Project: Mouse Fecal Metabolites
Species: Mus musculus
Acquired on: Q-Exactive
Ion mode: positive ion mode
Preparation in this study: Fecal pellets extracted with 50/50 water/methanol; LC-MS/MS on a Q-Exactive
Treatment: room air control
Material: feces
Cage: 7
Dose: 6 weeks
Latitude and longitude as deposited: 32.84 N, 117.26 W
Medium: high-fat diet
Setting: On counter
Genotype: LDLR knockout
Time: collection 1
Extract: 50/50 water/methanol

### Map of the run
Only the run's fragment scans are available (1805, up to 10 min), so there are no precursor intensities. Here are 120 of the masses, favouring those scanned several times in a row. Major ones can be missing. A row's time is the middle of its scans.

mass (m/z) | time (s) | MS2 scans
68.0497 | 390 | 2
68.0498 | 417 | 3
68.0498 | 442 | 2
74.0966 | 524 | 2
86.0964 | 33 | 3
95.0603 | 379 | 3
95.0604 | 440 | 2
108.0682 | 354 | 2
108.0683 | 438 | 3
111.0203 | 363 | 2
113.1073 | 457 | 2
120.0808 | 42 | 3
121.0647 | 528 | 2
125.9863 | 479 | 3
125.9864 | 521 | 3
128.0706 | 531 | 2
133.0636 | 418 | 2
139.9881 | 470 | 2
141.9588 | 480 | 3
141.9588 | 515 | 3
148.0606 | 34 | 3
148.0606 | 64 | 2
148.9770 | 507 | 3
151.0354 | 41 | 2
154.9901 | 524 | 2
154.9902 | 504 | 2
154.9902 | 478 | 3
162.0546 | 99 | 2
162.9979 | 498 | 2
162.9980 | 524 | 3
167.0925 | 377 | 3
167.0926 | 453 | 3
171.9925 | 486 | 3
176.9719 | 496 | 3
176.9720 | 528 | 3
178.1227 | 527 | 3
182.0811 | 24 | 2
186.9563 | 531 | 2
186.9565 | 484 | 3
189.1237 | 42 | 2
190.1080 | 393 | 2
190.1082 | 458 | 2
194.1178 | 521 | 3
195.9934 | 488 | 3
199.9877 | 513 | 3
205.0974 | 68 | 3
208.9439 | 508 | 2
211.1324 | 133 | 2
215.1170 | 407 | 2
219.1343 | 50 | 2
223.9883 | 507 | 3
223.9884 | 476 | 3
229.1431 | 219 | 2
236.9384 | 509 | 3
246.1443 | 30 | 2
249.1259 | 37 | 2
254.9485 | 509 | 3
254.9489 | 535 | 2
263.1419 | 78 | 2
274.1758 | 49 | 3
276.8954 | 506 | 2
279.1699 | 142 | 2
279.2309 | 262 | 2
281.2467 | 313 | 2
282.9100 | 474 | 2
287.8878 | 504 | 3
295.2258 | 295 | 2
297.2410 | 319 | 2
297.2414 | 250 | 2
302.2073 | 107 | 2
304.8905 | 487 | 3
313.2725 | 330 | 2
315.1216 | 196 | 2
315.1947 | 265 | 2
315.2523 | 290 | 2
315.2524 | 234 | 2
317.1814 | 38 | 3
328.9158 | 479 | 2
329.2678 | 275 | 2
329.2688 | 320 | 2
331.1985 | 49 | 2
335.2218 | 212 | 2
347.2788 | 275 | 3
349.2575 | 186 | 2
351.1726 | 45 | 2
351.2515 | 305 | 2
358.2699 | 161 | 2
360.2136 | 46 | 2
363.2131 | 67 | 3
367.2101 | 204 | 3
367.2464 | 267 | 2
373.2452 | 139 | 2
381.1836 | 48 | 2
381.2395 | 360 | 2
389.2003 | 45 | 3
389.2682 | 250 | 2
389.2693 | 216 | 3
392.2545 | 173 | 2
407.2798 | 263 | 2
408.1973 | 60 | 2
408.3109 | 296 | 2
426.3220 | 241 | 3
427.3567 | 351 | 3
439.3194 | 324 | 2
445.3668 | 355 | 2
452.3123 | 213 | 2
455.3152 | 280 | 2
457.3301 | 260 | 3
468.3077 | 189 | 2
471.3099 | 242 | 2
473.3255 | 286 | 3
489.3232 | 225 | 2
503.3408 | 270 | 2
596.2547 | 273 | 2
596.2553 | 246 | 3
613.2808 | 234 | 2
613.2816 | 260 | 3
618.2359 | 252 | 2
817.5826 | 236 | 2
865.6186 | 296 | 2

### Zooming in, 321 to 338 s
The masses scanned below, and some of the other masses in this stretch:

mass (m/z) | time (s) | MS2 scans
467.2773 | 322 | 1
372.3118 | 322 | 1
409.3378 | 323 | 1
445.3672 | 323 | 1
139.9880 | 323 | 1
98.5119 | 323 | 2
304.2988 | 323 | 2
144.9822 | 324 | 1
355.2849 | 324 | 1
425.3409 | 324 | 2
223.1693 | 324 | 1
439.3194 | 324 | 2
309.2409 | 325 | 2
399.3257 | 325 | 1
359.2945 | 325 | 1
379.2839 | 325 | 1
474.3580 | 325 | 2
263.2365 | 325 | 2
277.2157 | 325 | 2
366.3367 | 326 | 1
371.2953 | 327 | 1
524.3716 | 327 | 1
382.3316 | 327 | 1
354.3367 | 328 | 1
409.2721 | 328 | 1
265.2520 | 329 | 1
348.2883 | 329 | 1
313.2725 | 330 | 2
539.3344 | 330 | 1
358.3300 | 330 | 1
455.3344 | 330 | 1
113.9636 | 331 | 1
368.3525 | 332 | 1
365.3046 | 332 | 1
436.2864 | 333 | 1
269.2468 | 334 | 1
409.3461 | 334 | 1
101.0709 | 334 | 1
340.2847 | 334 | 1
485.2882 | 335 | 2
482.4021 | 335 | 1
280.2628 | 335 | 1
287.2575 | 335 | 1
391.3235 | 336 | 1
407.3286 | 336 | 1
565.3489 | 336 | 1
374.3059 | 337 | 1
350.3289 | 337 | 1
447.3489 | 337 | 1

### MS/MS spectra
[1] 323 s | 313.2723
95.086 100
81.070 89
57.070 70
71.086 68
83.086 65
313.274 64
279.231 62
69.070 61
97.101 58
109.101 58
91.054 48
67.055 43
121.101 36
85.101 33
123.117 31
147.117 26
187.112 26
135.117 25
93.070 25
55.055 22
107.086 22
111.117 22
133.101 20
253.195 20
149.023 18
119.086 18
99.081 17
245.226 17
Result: C19H37O3+; most likely C19H36O3 as [M+H]+. No structure assigned. This scan alone may not settle the call. Estimated probability 0.74.
Peak formulas, by exact mass: 313.274 precursor; 279.231 C18H31O2+; 245.226 C18H29+; 147.117 C11H15+; 135.117 C10H15+; 133.101 C10H13+; 123.117 C9H15+; 121.101 C9H13+; 119.086 C9H11+; 111.117 C8H15+; 109.101 C8H13+; 107.086 C8H11+; 99.081 C6H11O+; 97.101 C7H13+; 95.086 C7H11+; 93.070 C7H9+; 91.054 C7H7+; 85.101 C6H13+; 83.086 C6H11+; 81.070 C6H9+; 71.086 C5H11+; 69.070 C5H9+; 67.055 C5H7+; 57.070 C4H9+; 55.055 C4H7+

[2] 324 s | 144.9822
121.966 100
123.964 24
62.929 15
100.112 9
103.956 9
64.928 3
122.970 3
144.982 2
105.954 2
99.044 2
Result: Reads as inorganic or metal-containing ion. Estimated probability 0.80.

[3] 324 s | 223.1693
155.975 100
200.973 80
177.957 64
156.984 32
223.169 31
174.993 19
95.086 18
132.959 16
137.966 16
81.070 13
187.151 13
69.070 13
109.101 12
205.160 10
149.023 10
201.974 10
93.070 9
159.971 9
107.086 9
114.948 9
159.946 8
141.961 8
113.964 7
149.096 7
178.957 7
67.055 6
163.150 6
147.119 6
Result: The ion is C14H23O2+. This scan alone may not settle the call. Much of the strong signal is not assigned to this ion.

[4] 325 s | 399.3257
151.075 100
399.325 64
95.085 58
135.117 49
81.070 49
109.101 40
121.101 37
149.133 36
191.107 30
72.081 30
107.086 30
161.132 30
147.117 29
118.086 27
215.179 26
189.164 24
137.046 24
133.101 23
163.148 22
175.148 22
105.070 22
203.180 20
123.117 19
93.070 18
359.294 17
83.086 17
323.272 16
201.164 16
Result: Ion formula probably C27H43O2+. This scan alone may not settle the call. Estimated probability 0.78.
Peak formulas, by exact mass: 399.325 precursor; 359.294 C24H39O2+ loss of C3H4; 323.272 C24H35+ loss of C3H8O2; 215.179 C16H23+; 203.180 C15H23+; 201.164 C15H21+; 191.107 C12H15O2+; 189.164 C14H21+; 175.148 C13H19+; 163.148 C12H19+; 161.132 C12H17+; 151.075 C9H11O2+; 149.133 C11H17+; 147.117 C11H15+; 135.117 C10H15+; 133.101 C10H13+; 123.117 C9H15+; 121.101 C9H13+; 109.101 C8H13+; 107.086 C8H11+; 105.070 C8H9+; 95.085 C7H11+; 93.070 C7H9+; 83.086 C6H11+; 81.070 C6H9+

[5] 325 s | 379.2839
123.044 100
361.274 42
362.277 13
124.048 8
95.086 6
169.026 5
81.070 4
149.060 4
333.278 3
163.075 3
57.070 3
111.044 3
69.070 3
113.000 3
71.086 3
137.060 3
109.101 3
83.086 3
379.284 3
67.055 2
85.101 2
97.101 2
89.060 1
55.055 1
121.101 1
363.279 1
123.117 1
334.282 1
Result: Ion formula probably C23H39O4+. This scan alone may not settle the call. Estimated probability 0.77.
Peak formulas, by exact mass: 379.284 precursor; 361.274 C23H37O3+ loss of H2O; 123.044 C7H7O2+; 95.086 C7H11+; 81.070 C6H9+

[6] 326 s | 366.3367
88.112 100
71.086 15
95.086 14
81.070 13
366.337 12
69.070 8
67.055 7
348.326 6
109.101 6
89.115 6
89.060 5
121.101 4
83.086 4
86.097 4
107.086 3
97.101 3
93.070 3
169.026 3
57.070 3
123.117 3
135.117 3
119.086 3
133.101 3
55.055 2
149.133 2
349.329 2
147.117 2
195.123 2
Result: C23H44NO2+; most likely C23H43NO2 as [M+H]+. No structure assigned. Estimated probability 0.84.
Candidates for C23H43NO2 [M+H]+, with the chance of each: 0.23 N-pentyl-11-[(2S,3R)-3-pentyloxiran-2-yl]undec-9-enamide, CCCCCNC(=O)CCCCCCCC=CCC1OC1CCCCC; 0.77 something else
Peak formulas, by exact mass: 366.337 precursor; 348.326 C23H42NO+ loss of H2O; 121.101 C9H13+; 109.101 C8H13+; 95.086 C7H11+; 88.112 C5H14N+; 83.086 C6H11+; 81.070 C6H9+; 71.086 C5H11+; 69.070 C5H9+; 67.055 C5H7+

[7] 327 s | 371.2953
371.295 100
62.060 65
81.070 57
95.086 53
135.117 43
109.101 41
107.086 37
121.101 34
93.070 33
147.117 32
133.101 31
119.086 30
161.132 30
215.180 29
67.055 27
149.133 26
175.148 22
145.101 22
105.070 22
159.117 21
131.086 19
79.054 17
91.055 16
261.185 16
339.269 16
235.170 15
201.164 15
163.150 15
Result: The ion is C25H39O2+. Estimated probability 1.00. Class: Steroids and steroid derivatives.
Candidates for C25H42O4 [M+H-2H2O]+, with the chance of each: 0.08 CC(CC(C)C1CCC2C3C(O)CC4CC(O)CCC4(C)C3CCC12C)C(=O)O; 0.05 Homochenodeoxycholic acid, CC(CCCC(=O)O)C1CCC2C3C(O)CC4CC(O)CCC4(C)C3CCC12C; 0.87 something else
Peak formulas, by exact mass: 371.295 precursor; 339.269 C24H35O+ loss of CH4O; 261.185 C17H25O2+; 235.170 C15H23O2+; 215.180 C16H23+; 201.164 C15H21+; 175.148 C13H19+; 161.132 C12H17+; 159.117 C12H15+; 149.133 C11H17+; 147.117 C11H15+; 145.101 C11H13+; 135.117 C10H15+; 133.101 C10H13+; 131.086 C10H11+; 121.101 C9H13+; 119.086 C9H11+; 109.101 C8H13+; 107.086 C8H11+; 105.070 C8H9+; 95.086 C7H11+; 93.070 C7H9+; 91.055 C7H7+; 81.070 C6H9+; 79.054 C6H7+; 67.055 C5H7+

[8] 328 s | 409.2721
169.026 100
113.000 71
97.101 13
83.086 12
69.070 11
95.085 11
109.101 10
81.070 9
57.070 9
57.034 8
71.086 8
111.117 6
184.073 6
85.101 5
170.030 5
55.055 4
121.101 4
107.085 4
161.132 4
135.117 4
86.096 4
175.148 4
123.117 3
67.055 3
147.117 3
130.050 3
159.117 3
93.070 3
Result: C20H42O6P+; most likely C20H41O6P as [M+H]+. No structure assigned. Estimated probability 0.87.
Candidates for C20H41O6P [M+H]+, with the chance of each: 0.19 CCCCCCCCCCCCCCCC1OCC(COP(=O)(O)OC)O1 (in silico); 0.81 something else
Peak formulas, by exact mass: 169.026 C4H10O5P+; 121.101 C9H13+; 113.000 CH6O4P+; 111.117 C8H15+; 109.101 C8H13+; 107.085 C8H11+; 97.101 C7H13+; 95.085 C7H11+; 85.101 C6H13+; 83.086 C6H11+; 81.070 C6H9+; 71.086 C5H11+; 69.070 C5H9+; 57.070 C4H9+; 57.034 C3H5O+; 55.055 C4H7+

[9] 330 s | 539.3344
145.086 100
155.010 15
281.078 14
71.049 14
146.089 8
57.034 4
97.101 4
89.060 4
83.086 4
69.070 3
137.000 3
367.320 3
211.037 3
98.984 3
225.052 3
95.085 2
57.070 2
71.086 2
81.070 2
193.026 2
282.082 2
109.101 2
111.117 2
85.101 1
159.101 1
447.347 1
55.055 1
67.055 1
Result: Ion formula probably C26H52O9P+.
Peak formulas, by exact mass: 281.078 C10H18O7P+; 155.010 C3H8O5P+; 145.086 C7H13O3+; 71.049 C4H7O+; 57.034 C3H5O+

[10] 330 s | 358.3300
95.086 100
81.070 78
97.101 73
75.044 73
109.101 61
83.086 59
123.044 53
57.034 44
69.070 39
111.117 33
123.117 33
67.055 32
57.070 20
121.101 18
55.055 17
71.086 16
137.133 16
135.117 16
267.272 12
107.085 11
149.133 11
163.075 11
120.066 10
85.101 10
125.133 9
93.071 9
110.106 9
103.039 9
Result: C21H44NO3+; most likely C21H40O3 as [M+NH4]+. No structure assigned. Estimated probability 0.89.
Peak formulas, by exact mass: 149.133 C11H17+; 137.133 C10H17+; 135.117 C10H15+; 125.133 C9H17+; 123.117 C9H15+; 121.101 C9H13+; 111.117 C8H15+; 109.101 C8H13+; 107.085 C8H11+; 103.039 C4H7O3+; 97.101 C7H13+; 95.086 C7H11+; 93.071 C7H9+; 85.101 C6H13+; 83.086 C6H11+; 81.070 C6H9+; 75.044 C3H7O2+; 71.086 C5H11+; 69.070 C5H9+; 67.055 C5H7+; 57.070 C4H9+; 57.034 C3H5O+; 55.055 C4H7+

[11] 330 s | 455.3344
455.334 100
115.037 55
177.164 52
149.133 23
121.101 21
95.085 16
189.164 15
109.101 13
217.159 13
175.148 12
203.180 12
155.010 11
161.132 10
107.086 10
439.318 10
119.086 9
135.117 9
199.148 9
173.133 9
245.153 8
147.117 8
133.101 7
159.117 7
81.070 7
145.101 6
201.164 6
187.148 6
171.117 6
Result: C24H48NaO6+; most likely C24H48O6 as [M+Na]+. No structure assigned. Estimated probability 0.73.
Peak formulas, by exact mass: 455.334 precursor; 217.159 C15H21O+; 203.180 C15H23+; 201.164 C15H21+; 199.148 C15H19+; 189.164 C14H21+; 187.148 C14H19+; 177.164 C13H21+; 175.148 C13H19+; 173.133 C13H17+; 171.117 C13H15+; 161.132 C12H17+; 159.117 C12H15+; 149.133 C11H17+; 147.117 C11H15+; 145.101 C11H13+; 135.117 C10H15+; 133.101 C10H13+; 121.101 C9H13+; 119.086 C9H11+; 115.037 C3H8NaO3+; 109.101 C8H13+; 107.086 C8H11+; 95.085 C7H11+; 81.070 C6H9+

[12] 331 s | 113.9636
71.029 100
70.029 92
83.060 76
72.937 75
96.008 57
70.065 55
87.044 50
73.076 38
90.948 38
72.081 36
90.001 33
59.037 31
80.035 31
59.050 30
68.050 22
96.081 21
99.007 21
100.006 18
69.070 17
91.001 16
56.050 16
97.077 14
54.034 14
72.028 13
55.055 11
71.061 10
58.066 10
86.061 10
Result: Probably not a sample metabolite as such: iron adduct ion, FeC2H4NO+. Estimated probability 0.97.

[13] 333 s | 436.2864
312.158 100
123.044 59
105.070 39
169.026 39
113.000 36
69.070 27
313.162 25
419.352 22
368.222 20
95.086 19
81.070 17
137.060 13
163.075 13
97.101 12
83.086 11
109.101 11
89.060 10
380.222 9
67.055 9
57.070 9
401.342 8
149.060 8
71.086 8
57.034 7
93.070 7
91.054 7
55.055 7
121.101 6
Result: C28H38NO3+; most likely C28H37NO3 as [M+H]+. No structure assigned. This scan alone may not settle the call. Estimated probability 0.70.
Peak formulas, by exact mass: 380.222 C24H30NO3+ loss of C4H8; 368.222 C23H30NO3+ loss of C5H8; 312.158 C19H22NO3+; 163.075 C10H11O2+; 149.060 C9H9O2+; 137.060 C8H9O2+; 123.044 C7H7O2+; 121.101 C9H13+; 109.101 C8H13+; 105.070 C8H9+; 97.101 C7H13+; 95.086 C7H11+; 93.070 C7H9+; 91.054 C7H7+; 83.086 C6H11+; 81.070 C6H9+; 71.086 C5H11+; 69.070 C5H9+; 67.055 C5H7+; 57.070 C4H9+; 57.034 C3H5O+; 55.055 C4H7+

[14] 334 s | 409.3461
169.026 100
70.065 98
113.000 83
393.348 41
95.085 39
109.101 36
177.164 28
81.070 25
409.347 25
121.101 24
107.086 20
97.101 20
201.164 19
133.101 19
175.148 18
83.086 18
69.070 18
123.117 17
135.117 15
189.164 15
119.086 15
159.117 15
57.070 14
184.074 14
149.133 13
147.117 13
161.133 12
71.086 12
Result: Small ions: 161.133 C12H17+, 159.117 C12H15+, 149.133 C11H17+, 147.117 C11H15+, 135.117 C10H15+, 133.101 C10H13+, 123.117 C9H15+, 121.101 C9H13+, 119.086 C9H11+, 109.101 C8H13+, 107.086 C8H11+, 97.101 C7H13+, 95.085 C7H11+, 83.086 C6H11+, 81.070 C6H9+, 71.086 C5H11+, 70.065 C4H8N+, 69.070 C5H9+, 57.070 C4H9+. Often a marker: 70.065 (proline immonium); isomers are possible. No formula scored well. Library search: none.

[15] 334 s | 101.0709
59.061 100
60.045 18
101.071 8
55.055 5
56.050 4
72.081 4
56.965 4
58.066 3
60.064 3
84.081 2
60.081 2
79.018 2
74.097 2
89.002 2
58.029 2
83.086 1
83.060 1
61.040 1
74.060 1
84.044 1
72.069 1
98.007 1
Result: C4H9N2O+; most likely C4H8N2O as [M+H]+. No structure assigned. Estimated probability 0.78.
Candidates for C4H8N2O [M+H]+, with the chance of each: 0.19 N-(1-aminoethenyl)acetamide, C=C(N)NC(C)=O; 0.07 N-(methyliminomethyl)acetamide, CN=CNC(C)=O; 0.74 something else
Peak formulas, by exact mass: 101.071 precursor; 60.045 C2H6NO+ loss of C2H3N; 59.061 C2H7N2+ loss of C2H2O; 56.050 C3H6N+ loss of CH3NO

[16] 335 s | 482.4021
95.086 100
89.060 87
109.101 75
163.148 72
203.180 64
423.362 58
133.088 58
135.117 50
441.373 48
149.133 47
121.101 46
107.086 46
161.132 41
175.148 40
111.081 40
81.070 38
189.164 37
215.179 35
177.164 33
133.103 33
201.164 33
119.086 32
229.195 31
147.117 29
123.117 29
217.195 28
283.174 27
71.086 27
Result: The ion is C25H56NO7+. This scan alone may not settle the call. Estimated probability 0.95.
Peak formulas, by exact mass: 283.174 C12H27O7+; 229.195 C17H25+; 217.195 C16H25+; 215.179 C16H23+; 203.180 C15H23+; 201.164 C15H21+; 189.164 C14H21+; 177.164 C13H21+; 175.148 C13H19+; 163.148 C12H19+; 161.132 C12H17+; 149.133 C11H17+; 147.117 C11H15+; 135.117 C10H15+; 123.117 C9H15+; 121.101 C9H13+; 119.086 C9H11+; 111.081 C7H11O+; 109.101 C8H13+; 107.086 C8H11+; 95.086 C7H11+; 81.070 C6H9+; 71.086 C5H11+

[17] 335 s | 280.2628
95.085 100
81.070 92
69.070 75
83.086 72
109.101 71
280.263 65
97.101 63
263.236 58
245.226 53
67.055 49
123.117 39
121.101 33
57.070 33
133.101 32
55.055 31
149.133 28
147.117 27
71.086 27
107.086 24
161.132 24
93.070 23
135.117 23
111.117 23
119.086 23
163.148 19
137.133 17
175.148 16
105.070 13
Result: A weak lead: FA 18:2 amide, C18H33NO, [M+H]+. Estimated probability 0.66.
Peak formulas, by exact mass: 280.263 precursor; 263.236 C18H31O+ loss of NH3; 245.226 C18H29+ loss of H2O + NH3; 163.148 C12H19+; 149.133 C11H17+; 147.117 C11H15+; 137.133 C10H17+; 135.117 C10H15+; 133.101 C10H13+; 123.117 C9H15+; 121.101 C9H13+; 119.086 C9H11+; 111.117 C8H15+; 109.101 C8H13+; 107.086 C8H11+; 105.070 C8H9+; 97.101 C7H13+; 95.085 C7H11+; 93.070 C7H9+; 83.086 C6H11+; 81.070 C6H9+; 71.086 C5H11+; 69.070 C5H9+; 67.055 C5H7+; 57.070 C4H9+; 55.055 C4H7+

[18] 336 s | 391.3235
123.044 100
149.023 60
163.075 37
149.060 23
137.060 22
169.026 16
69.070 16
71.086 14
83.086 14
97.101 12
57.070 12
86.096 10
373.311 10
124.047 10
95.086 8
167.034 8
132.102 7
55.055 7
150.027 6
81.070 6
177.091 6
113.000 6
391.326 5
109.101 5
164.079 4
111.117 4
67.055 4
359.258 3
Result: Small ions: 97.101 C7H13+, 95.086 C7H11+, 86.096 C5H12N+, 83.086 C6H11+, 81.070 C6H9+, 71.086 C5H11+, 69.070 C5H9+, 57.070 C4H9+, 55.055 C4H7+. No formula scored well. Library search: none.

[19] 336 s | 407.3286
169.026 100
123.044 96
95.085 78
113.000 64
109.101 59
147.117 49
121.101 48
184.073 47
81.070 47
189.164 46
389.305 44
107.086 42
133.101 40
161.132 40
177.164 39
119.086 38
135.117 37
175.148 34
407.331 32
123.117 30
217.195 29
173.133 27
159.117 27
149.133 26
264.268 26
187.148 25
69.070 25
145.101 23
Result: Small ions: 173.133 C13H17+, 161.132 C12H17+, 159.117 C12H15+, 149.133 C11H17+, 147.117 C11H15+, 145.101 C11H13+, 135.117 C10H15+, 133.101 C10H13+, 123.117 C9H15+, 121.101 C9H13+, 119.086 C9H11+, 109.101 C8H13+, 107.086 C8H11+, 95.085 C7H11+, 81.070 C6H9+, 69.070 C5H9+. No formula scored well. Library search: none.

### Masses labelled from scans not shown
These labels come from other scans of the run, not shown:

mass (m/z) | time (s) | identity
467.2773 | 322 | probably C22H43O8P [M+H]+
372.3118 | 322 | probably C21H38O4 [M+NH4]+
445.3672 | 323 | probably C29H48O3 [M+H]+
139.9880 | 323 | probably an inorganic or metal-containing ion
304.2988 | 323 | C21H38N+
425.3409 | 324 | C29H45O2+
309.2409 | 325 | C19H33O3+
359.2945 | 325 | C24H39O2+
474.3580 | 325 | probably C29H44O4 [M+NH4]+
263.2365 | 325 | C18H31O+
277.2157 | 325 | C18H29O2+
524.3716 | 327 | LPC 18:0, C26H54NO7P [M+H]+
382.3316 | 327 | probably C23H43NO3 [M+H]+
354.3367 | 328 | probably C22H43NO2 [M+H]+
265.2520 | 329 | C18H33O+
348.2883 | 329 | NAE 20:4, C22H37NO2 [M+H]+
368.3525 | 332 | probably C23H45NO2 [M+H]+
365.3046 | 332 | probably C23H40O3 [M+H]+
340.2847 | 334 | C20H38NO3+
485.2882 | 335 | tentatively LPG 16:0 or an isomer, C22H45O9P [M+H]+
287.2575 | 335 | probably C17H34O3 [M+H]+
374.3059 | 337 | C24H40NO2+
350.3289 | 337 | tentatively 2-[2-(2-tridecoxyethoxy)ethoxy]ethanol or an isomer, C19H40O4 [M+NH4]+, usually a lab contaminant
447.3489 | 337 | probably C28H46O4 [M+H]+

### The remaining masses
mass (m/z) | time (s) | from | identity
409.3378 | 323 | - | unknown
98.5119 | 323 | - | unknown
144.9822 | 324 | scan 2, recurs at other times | probably an inorganic or metal-containing ion (perhaps background, or a peak's tail)
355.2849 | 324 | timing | probably [M+H]+ of the molecule that gives 372.3118 (C21H38O4)
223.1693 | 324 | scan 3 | probably C14H23O2+ (the spectrum may be mixed)
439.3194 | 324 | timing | probably [M+H-H2O]+ of the molecule that gives 474.3580 (C29H44O4)
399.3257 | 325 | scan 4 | tentatively C27H43O2+
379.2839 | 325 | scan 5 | tentatively C23H39O4+
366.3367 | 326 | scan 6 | probably C23H43NO2 [M+H]+
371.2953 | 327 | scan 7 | C25H39O2+
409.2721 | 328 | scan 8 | probably C20H41O6P [M+H]+
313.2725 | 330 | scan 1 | probably C19H36O3 [M+H]+
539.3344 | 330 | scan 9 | tentatively C26H52O9P+
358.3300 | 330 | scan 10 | probably C21H40O3 [M+NH4]+
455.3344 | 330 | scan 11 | probably C24H48O6 [M+Na]+
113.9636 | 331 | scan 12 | probably an iron adduct ion
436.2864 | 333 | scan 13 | probably C28H37NO3 [M+H]+
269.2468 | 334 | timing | probably [M+H-H2O]+ of the molecule that gives 287.2575 (C17H34O3)
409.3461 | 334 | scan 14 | unknown
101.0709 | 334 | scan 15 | probably C4H8N2O [M+H]+
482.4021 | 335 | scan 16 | probably C25H56NO7+
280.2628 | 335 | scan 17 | tentatively FA 18:2 amide, C18H33NO [M+H]+
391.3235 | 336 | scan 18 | unknown
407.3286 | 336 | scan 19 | unknown
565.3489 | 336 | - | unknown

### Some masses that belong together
- At 322 s, 2 masses probably come from one molecule, C21H38O4: 372.3118 [M+NH4]+ and 355.2849 [M+H]+.
- At 325 s, 2 masses probably come from one molecule, C29H44O4: 474.3580 [M+NH4]+ and 439.3194 [M+H-H2O]+.
- At 335 s, 2 masses probably come from one molecule, C17H34O3: 287.2575 [M+H]+ and 269.2468 [M+H-H2O]+.